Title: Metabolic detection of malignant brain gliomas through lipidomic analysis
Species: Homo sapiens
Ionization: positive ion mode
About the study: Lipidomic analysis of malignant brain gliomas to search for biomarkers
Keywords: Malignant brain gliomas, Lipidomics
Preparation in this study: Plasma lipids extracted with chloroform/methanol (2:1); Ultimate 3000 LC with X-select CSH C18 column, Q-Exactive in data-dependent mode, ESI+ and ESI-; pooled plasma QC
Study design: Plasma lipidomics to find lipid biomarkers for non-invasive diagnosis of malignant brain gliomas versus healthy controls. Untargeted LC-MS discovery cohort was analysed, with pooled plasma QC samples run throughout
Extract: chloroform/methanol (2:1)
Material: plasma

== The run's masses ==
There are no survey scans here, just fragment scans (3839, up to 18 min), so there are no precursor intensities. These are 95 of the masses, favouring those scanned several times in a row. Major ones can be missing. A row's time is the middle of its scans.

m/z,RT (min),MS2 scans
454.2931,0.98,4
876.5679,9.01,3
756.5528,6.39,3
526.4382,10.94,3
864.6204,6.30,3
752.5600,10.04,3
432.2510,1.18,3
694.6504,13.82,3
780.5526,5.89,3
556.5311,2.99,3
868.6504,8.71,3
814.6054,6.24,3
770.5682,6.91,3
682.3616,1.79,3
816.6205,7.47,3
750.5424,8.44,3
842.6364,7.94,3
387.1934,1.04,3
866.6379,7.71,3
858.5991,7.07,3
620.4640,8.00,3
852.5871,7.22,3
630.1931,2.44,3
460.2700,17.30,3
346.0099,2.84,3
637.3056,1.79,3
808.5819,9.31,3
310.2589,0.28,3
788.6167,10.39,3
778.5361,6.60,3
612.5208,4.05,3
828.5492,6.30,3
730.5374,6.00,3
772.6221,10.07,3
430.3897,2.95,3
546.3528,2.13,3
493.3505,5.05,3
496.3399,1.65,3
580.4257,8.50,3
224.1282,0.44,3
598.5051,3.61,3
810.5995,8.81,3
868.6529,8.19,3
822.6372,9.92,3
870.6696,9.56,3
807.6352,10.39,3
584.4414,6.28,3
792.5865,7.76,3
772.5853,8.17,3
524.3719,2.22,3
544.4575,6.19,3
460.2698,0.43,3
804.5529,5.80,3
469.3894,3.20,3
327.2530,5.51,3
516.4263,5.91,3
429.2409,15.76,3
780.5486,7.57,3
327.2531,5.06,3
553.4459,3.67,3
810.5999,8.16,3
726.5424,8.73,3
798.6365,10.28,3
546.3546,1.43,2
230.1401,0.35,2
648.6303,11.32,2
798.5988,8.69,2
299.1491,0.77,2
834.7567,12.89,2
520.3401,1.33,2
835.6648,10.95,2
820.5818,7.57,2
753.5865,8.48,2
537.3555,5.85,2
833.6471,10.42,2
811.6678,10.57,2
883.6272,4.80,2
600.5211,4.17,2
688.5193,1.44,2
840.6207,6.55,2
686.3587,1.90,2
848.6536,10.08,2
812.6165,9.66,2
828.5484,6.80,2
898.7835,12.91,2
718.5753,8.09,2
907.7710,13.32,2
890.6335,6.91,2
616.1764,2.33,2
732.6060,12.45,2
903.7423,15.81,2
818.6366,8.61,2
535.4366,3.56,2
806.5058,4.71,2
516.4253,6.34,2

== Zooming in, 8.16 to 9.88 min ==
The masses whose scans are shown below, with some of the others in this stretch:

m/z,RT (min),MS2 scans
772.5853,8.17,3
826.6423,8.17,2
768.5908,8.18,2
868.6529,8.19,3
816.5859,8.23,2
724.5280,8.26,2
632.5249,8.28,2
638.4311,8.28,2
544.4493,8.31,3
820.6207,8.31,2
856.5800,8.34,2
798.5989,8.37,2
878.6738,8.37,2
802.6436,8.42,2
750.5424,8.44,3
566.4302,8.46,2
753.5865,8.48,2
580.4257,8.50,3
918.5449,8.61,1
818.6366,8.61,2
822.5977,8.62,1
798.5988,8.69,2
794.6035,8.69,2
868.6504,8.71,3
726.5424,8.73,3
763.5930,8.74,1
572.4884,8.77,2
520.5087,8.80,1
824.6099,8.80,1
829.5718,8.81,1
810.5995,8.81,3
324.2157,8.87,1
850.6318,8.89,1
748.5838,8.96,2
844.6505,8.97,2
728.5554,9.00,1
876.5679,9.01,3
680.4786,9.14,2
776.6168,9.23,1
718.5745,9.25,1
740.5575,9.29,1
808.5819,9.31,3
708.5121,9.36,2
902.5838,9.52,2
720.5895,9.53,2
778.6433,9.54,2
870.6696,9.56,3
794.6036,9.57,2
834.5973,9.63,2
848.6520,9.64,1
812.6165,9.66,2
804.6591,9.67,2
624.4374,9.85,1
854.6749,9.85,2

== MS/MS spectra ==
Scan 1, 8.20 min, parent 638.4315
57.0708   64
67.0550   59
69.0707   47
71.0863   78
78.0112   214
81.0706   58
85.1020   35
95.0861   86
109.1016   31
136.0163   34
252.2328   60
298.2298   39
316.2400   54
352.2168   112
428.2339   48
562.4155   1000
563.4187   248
Low-mass fragments fit 95.0861 C7H11+, 81.0706 C6H9+, 71.0863 C5H11+, 67.0550 C5H7+, 57.0708 C4H9+.

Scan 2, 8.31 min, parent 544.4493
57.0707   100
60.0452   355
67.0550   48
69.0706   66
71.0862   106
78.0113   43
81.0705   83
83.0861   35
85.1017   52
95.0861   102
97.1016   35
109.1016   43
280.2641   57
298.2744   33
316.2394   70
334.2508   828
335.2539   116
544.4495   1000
Formula candidates: C31H63NO4P+, score 0.77. The first would be C31H62NO4P as [M+H]+. If C31H63NO4P+: peaks explained: 334.2508 C17H37NO3P+, 280.2641 C18H34NO+, 109.1016 C8H13+, 97.1016 C7H13+, 95.0861 C7H11+, 85.1017 C6H13+, 83.0861 C6H11+, 81.0705 C6H9+, 71.0862 C5H11+, 69.0706 C5H9+, 67.0550 C5H7+, 60.0452 C2H6NO+, 57.0707 C4H9+.

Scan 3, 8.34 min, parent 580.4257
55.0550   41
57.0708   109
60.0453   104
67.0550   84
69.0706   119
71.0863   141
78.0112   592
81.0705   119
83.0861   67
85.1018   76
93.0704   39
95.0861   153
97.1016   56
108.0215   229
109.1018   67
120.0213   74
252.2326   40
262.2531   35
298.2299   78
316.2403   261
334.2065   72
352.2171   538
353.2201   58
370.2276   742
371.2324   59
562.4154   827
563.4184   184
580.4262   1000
Neutral losses: H2O to 562.4154. Low-mass fragments fit 109.1018 C8H13+, 97.1016 C7H13+, 95.0861 C7H11+, 85.1018 C6H13+, 83.0861 C6H11+, 81.0705 C6H9+, 71.0863 C5H11+, 69.0706 C5H9+, 67.0550 C5H7+, 60.0453 C2H6NO+, 57.0708 C4H9+.

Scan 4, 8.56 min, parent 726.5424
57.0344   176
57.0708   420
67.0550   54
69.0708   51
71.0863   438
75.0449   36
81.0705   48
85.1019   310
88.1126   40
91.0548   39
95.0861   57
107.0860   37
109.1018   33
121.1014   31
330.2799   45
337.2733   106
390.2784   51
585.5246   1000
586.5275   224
Ion formula C41H77NO7P+; adduct and structure open. Estimated probability 0.96. Likely class: Glycerophospholipids.
Annotated peaks: 585.5246: C39H69O3+ | 337.2733: C21H37O3+ | 330.2799: C22H36NO+ | 95.0861: C7H11+ | 88.1126: C5H14N+ | 85.1019: C6H13+ | 81.0705: C6H9+ | 71.0863: C5H11+ | 69.0708: C5H9+ | 67.0550: C5H7+ | 57.0708: C4H9+ | 57.0344: C3H5O+

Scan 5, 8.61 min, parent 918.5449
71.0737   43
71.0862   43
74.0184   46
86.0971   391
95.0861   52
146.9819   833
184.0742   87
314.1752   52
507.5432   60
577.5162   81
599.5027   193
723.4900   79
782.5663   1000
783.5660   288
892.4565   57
Low-mass fragments fit 95.0861 C7H11+, 86.0971 C5H12N+.

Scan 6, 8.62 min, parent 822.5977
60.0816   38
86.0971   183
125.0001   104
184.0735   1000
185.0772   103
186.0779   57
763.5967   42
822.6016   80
Ion formula C47H85NO8P+; adduct and structure open. Estimated probability 0.99. Likely class: Glycerophospholipids.
Annotated peaks: 822.6016: C47H85NO8P+ (precursor) | 184.0735: C5H15NO4P+ | 125.0001: C2H6O4P+ | 86.0971: C5H12N+

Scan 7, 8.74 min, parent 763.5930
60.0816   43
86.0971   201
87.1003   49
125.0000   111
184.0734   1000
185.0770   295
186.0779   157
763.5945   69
Ion formula probably C41H84N2O8P+. Estimated probability 0.68.
Annotated peaks: 763.5945: C41H84N2O8P+ (precursor) | 184.0734: C5H15NO4P+ | 125.0000: C2H6O4P+ | 86.0971: C5H12N+ | 60.0816: C3H10N+

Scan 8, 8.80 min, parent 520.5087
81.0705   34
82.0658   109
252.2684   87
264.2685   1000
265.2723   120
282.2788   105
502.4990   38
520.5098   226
Fragments are those of a ceramide. Mass fits Cer 18:1;O2/16:0, C34H67NO3, as [M+H-H2O]+. Double-bond positions are not determined.
Annotated peaks: 520.5098: C34H66NO2+ (precursor) | 282.2788: C18H36NO+ | 264.2685: C18H34N+ | 252.2684: C17H34N+ | 82.0658: C5H8N+

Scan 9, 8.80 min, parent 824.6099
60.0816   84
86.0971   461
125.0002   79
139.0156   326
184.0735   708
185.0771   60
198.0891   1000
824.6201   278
C47H87NO8P+; most likely C47H86NO8P as [M+H]+. No structure assigned. Estimated probability 0.94. Likely class: Glycerophospholipids.
Annotated peaks: 824.6201: C47H87NO8P+ (precursor) | 198.0891: C6H17NO4P+ | 184.0735: C5H15NO4P+ | 139.0156: C3H8O4P+ | 125.0002: C2H6O4P+ | 86.0971: C5H12N+ | 60.0816: C3H10N+

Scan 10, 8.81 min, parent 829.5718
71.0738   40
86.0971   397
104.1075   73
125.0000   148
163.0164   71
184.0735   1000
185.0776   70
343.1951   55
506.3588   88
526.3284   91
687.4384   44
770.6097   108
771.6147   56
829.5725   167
Low-mass fragments fit 104.1075 C5H14NO+, 86.0971 C5H12N+.

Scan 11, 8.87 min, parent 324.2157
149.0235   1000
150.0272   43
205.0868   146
Tentatively 2-O-(3-methylbutyl) 1-O-pentyl benzene-1,2-dicarboxylate, CCCCCOC(=O)c1ccccc1C(=O)OCCC(C)C or a related isomer (C18H26O4, [M+NH4]+). Estimated probability 0.51. Likely class: Benzene and substituted derivatives.
Annotated peaks: 149.0235: C8H5O3+

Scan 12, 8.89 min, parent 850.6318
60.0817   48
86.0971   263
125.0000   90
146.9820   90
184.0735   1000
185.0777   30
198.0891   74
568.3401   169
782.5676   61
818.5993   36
C49H89NO8P+; most likely C49H88NO8P as [M+H]+. No structure assigned. Estimated probability 0.91.
Annotated peaks: 782.5676: C44H81NO8P+ | 568.3401: C30H51NO7P+ | 198.0891: C6H17NO4P+ | 184.0735: C5H15NO4P+ | 125.0000: C2H6O4P+ | 86.0971: C5H12N+ | 60.0817: C3H10N+

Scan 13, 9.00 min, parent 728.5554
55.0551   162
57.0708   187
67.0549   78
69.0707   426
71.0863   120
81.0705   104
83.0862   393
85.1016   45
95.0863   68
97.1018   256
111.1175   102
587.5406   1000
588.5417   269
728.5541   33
Ion formula C41H79NO7P+; adduct and structure open. Estimated probability 0.98. Likely class: Glycerophospholipids.
Annotated peaks: 728.5541: C41H79NO7P+ (precursor) | 587.5406: C39H71O3+ | 111.1175: C8H15+ | 97.1018: C7H13+ | 95.0863: C7H11+ | 85.1016: C6H13+ | 83.0862: C6H11+ | 81.0705: C6H9+ | 71.0863: C5H11+ | 69.0707: C5H9+ | 67.0549: C5H7+ | 57.0708: C4H9+ | 55.0551: C4H7+

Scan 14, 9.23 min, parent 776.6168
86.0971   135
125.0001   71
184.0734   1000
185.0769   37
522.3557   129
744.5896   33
Fragments are those of a phosphatidylcholine. Mass fits PC 35:0, C43H86NO8P, as [M+H]+.
Annotated peaks: 522.3557: C26H53NO7P+ | 184.0734: C5H15NO4P+ | 125.0001: C2H6O4P+ | 86.0971: C5H12N+

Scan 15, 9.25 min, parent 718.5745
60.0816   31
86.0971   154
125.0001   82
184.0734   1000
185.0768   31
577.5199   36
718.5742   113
[M+H]+ of PC O-32:1, C40H80NO7P (rule-based lipid annotation).
Annotated peaks: 718.5742: C40H81NO7P+ (precursor) | 184.0734: C5H15NO4P+ | 125.0001: C2H6O4P+ | 86.0971: C5H12N+

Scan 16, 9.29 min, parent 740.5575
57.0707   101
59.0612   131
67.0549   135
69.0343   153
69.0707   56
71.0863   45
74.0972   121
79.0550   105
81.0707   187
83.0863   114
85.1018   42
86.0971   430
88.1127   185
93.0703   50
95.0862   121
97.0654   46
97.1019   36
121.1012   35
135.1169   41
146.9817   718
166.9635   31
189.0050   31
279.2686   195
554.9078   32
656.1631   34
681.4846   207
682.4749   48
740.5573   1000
Appears at about the same time as scan 15, and the two masses fit one molecule, C40H80NO7P, as [M+H]+ there and [M+Na]+ here. So this ion is probably C40H80NNaO7P+.
Annotated peaks: 740.5573: C40H80NNaO7P+ (precursor) | 681.4846: C37H71NaO7P+ | 146.9817: C2H5NaO4P+ | 135.1169: C10H15+ | 121.1012: C9H13+ | 97.1019: C7H13+ | 97.0654: C6H9O+ | 95.0862: C7H11+ | 93.0703: C7H9+ | 88.1127: C5H14N+ | 86.0971: C5H12N+ | 85.1018: C6H13+ | 83.0863: C6H11+ | 81.0707: C6H9+ | 79.0550: C6H7+ | 74.0972: C4H12N+ | 71.0863: C5H11+ | 69.0707: C5H9+ | 69.0343: C4H5O+ | 67.0549: C5H7+ | 57.0707: C4H9+

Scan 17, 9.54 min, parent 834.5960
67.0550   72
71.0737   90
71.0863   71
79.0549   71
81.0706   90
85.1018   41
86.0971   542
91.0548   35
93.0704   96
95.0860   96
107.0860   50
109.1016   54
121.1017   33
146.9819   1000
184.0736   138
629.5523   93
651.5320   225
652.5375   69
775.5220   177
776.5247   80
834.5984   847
Ion formula C46H86NNaO8P+; adduct and structure open. Estimated probability 0.90. Likely class: Glycerophospholipids.
Annotated peaks: 834.5984: C46H86NNaO8P+ (precursor) | 146.9819: C2H5NaO4P+ | 109.1016: C8H13+ | 107.0860: C8H11+ | 95.0860: C7H11+ | 93.0704: C7H9+ | 86.0971: C5H12N+ | 85.1018: C6H13+ | 81.0706: C6H9+ | 79.0549: C6H7+ | 71.0863: C5H11+ | 67.0550: C5H7+

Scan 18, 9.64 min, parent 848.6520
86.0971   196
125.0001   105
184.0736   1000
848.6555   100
C50H91NO7P+; most likely C50H90NO7P as [M+H]+. No structure assigned. Estimated probability 0.88.
Annotated peaks: 848.6555: C50H91NO7P+ (precursor) | 184.0736: C5H15NO4P+ | 125.0001: C2H6O4P+ | 86.0971: C5H12N+

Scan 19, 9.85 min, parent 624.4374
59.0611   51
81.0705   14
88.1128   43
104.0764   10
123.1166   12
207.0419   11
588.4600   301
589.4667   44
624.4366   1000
C30H58ClF3N7O+ fits the precursor's mass; [M+H]+ of C30H57ClF3N7O. Structure not assigned.
Annotated peaks: 624.4366: C30H58ClF3N7O+ (precursor) | 589.4667: C30H58F3N7O+• | 588.4600: C30H57F3N7O+ | 88.1128: C5H14N+ | 81.0705: C6H9+ | 59.0611: C2H7N2+

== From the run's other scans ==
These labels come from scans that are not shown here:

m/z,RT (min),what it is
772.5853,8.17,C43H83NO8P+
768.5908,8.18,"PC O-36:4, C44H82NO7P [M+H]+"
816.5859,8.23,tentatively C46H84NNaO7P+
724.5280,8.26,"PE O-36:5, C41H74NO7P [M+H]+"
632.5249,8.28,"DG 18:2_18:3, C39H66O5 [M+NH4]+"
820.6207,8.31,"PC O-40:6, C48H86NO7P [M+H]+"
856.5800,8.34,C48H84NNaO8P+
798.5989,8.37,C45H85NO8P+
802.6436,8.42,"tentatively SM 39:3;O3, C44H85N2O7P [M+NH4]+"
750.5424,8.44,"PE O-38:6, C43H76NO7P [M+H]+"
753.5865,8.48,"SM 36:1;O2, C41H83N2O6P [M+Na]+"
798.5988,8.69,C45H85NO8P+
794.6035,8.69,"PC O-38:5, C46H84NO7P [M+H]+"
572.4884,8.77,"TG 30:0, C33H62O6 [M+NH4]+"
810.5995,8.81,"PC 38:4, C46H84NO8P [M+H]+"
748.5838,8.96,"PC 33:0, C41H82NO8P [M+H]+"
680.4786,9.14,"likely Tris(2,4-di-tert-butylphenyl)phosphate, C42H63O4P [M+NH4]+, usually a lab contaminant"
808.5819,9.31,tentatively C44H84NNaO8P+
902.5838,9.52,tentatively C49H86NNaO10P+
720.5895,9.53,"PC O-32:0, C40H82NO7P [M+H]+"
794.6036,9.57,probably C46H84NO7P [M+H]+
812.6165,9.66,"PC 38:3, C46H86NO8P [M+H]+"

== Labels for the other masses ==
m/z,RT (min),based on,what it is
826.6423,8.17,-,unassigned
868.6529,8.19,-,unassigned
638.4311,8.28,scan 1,unassigned
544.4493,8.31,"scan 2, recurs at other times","unassigned (perhaps background, or a peak's tail)"
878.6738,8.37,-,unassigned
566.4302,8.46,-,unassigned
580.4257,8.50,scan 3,unassigned
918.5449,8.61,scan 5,unassigned
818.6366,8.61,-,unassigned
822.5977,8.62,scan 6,C47H85NO8P+
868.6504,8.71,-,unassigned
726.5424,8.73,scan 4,C41H77NO7P+
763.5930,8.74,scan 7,tentatively C41H84N2O8P+
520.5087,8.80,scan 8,"Cer 18:1;O2/16:0, C34H67NO3 [M+H-H2O]+"
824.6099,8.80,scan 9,probably C47H86NO8P [M+H]+
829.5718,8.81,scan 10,unassigned
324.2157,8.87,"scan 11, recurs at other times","tentatively 2-O-(3-methylbutyl) 1-O-pentyl benzene-1,2-dicarboxylate or an isomer, C18H26O4 [M+NH4]+, usually a lab contaminant (perhaps background, or a peak's tail)"
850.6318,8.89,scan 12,probably C49H88NO8P [M+H]+
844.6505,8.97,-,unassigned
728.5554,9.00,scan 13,C41H79NO7P+
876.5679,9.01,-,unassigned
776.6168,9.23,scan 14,"PC 35:0, C43H86NO8P [M+H]+"
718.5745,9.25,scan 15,"PC O-32:1, C40H80NO7P [M+H]+"
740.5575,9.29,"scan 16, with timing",probably [M+Na]+ of the molecule that gives 718.5745 (PC O-32:1)
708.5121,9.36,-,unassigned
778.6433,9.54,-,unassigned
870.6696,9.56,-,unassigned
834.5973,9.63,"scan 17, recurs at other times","C46H86NNaO8P+ (perhaps background, or a peak's tail)"
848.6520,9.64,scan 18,probably C50H90NO7P [M+H]+
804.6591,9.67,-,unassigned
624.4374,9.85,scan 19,probably C30H57ClF3N7O [M+H]+
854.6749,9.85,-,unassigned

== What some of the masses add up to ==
- At 9.25 min, 2 masses probably come from one molecule, PC O-32:1 (C40H80NO7P): 718.5745 [M+H]+ and 740.5575 [M+Na]+.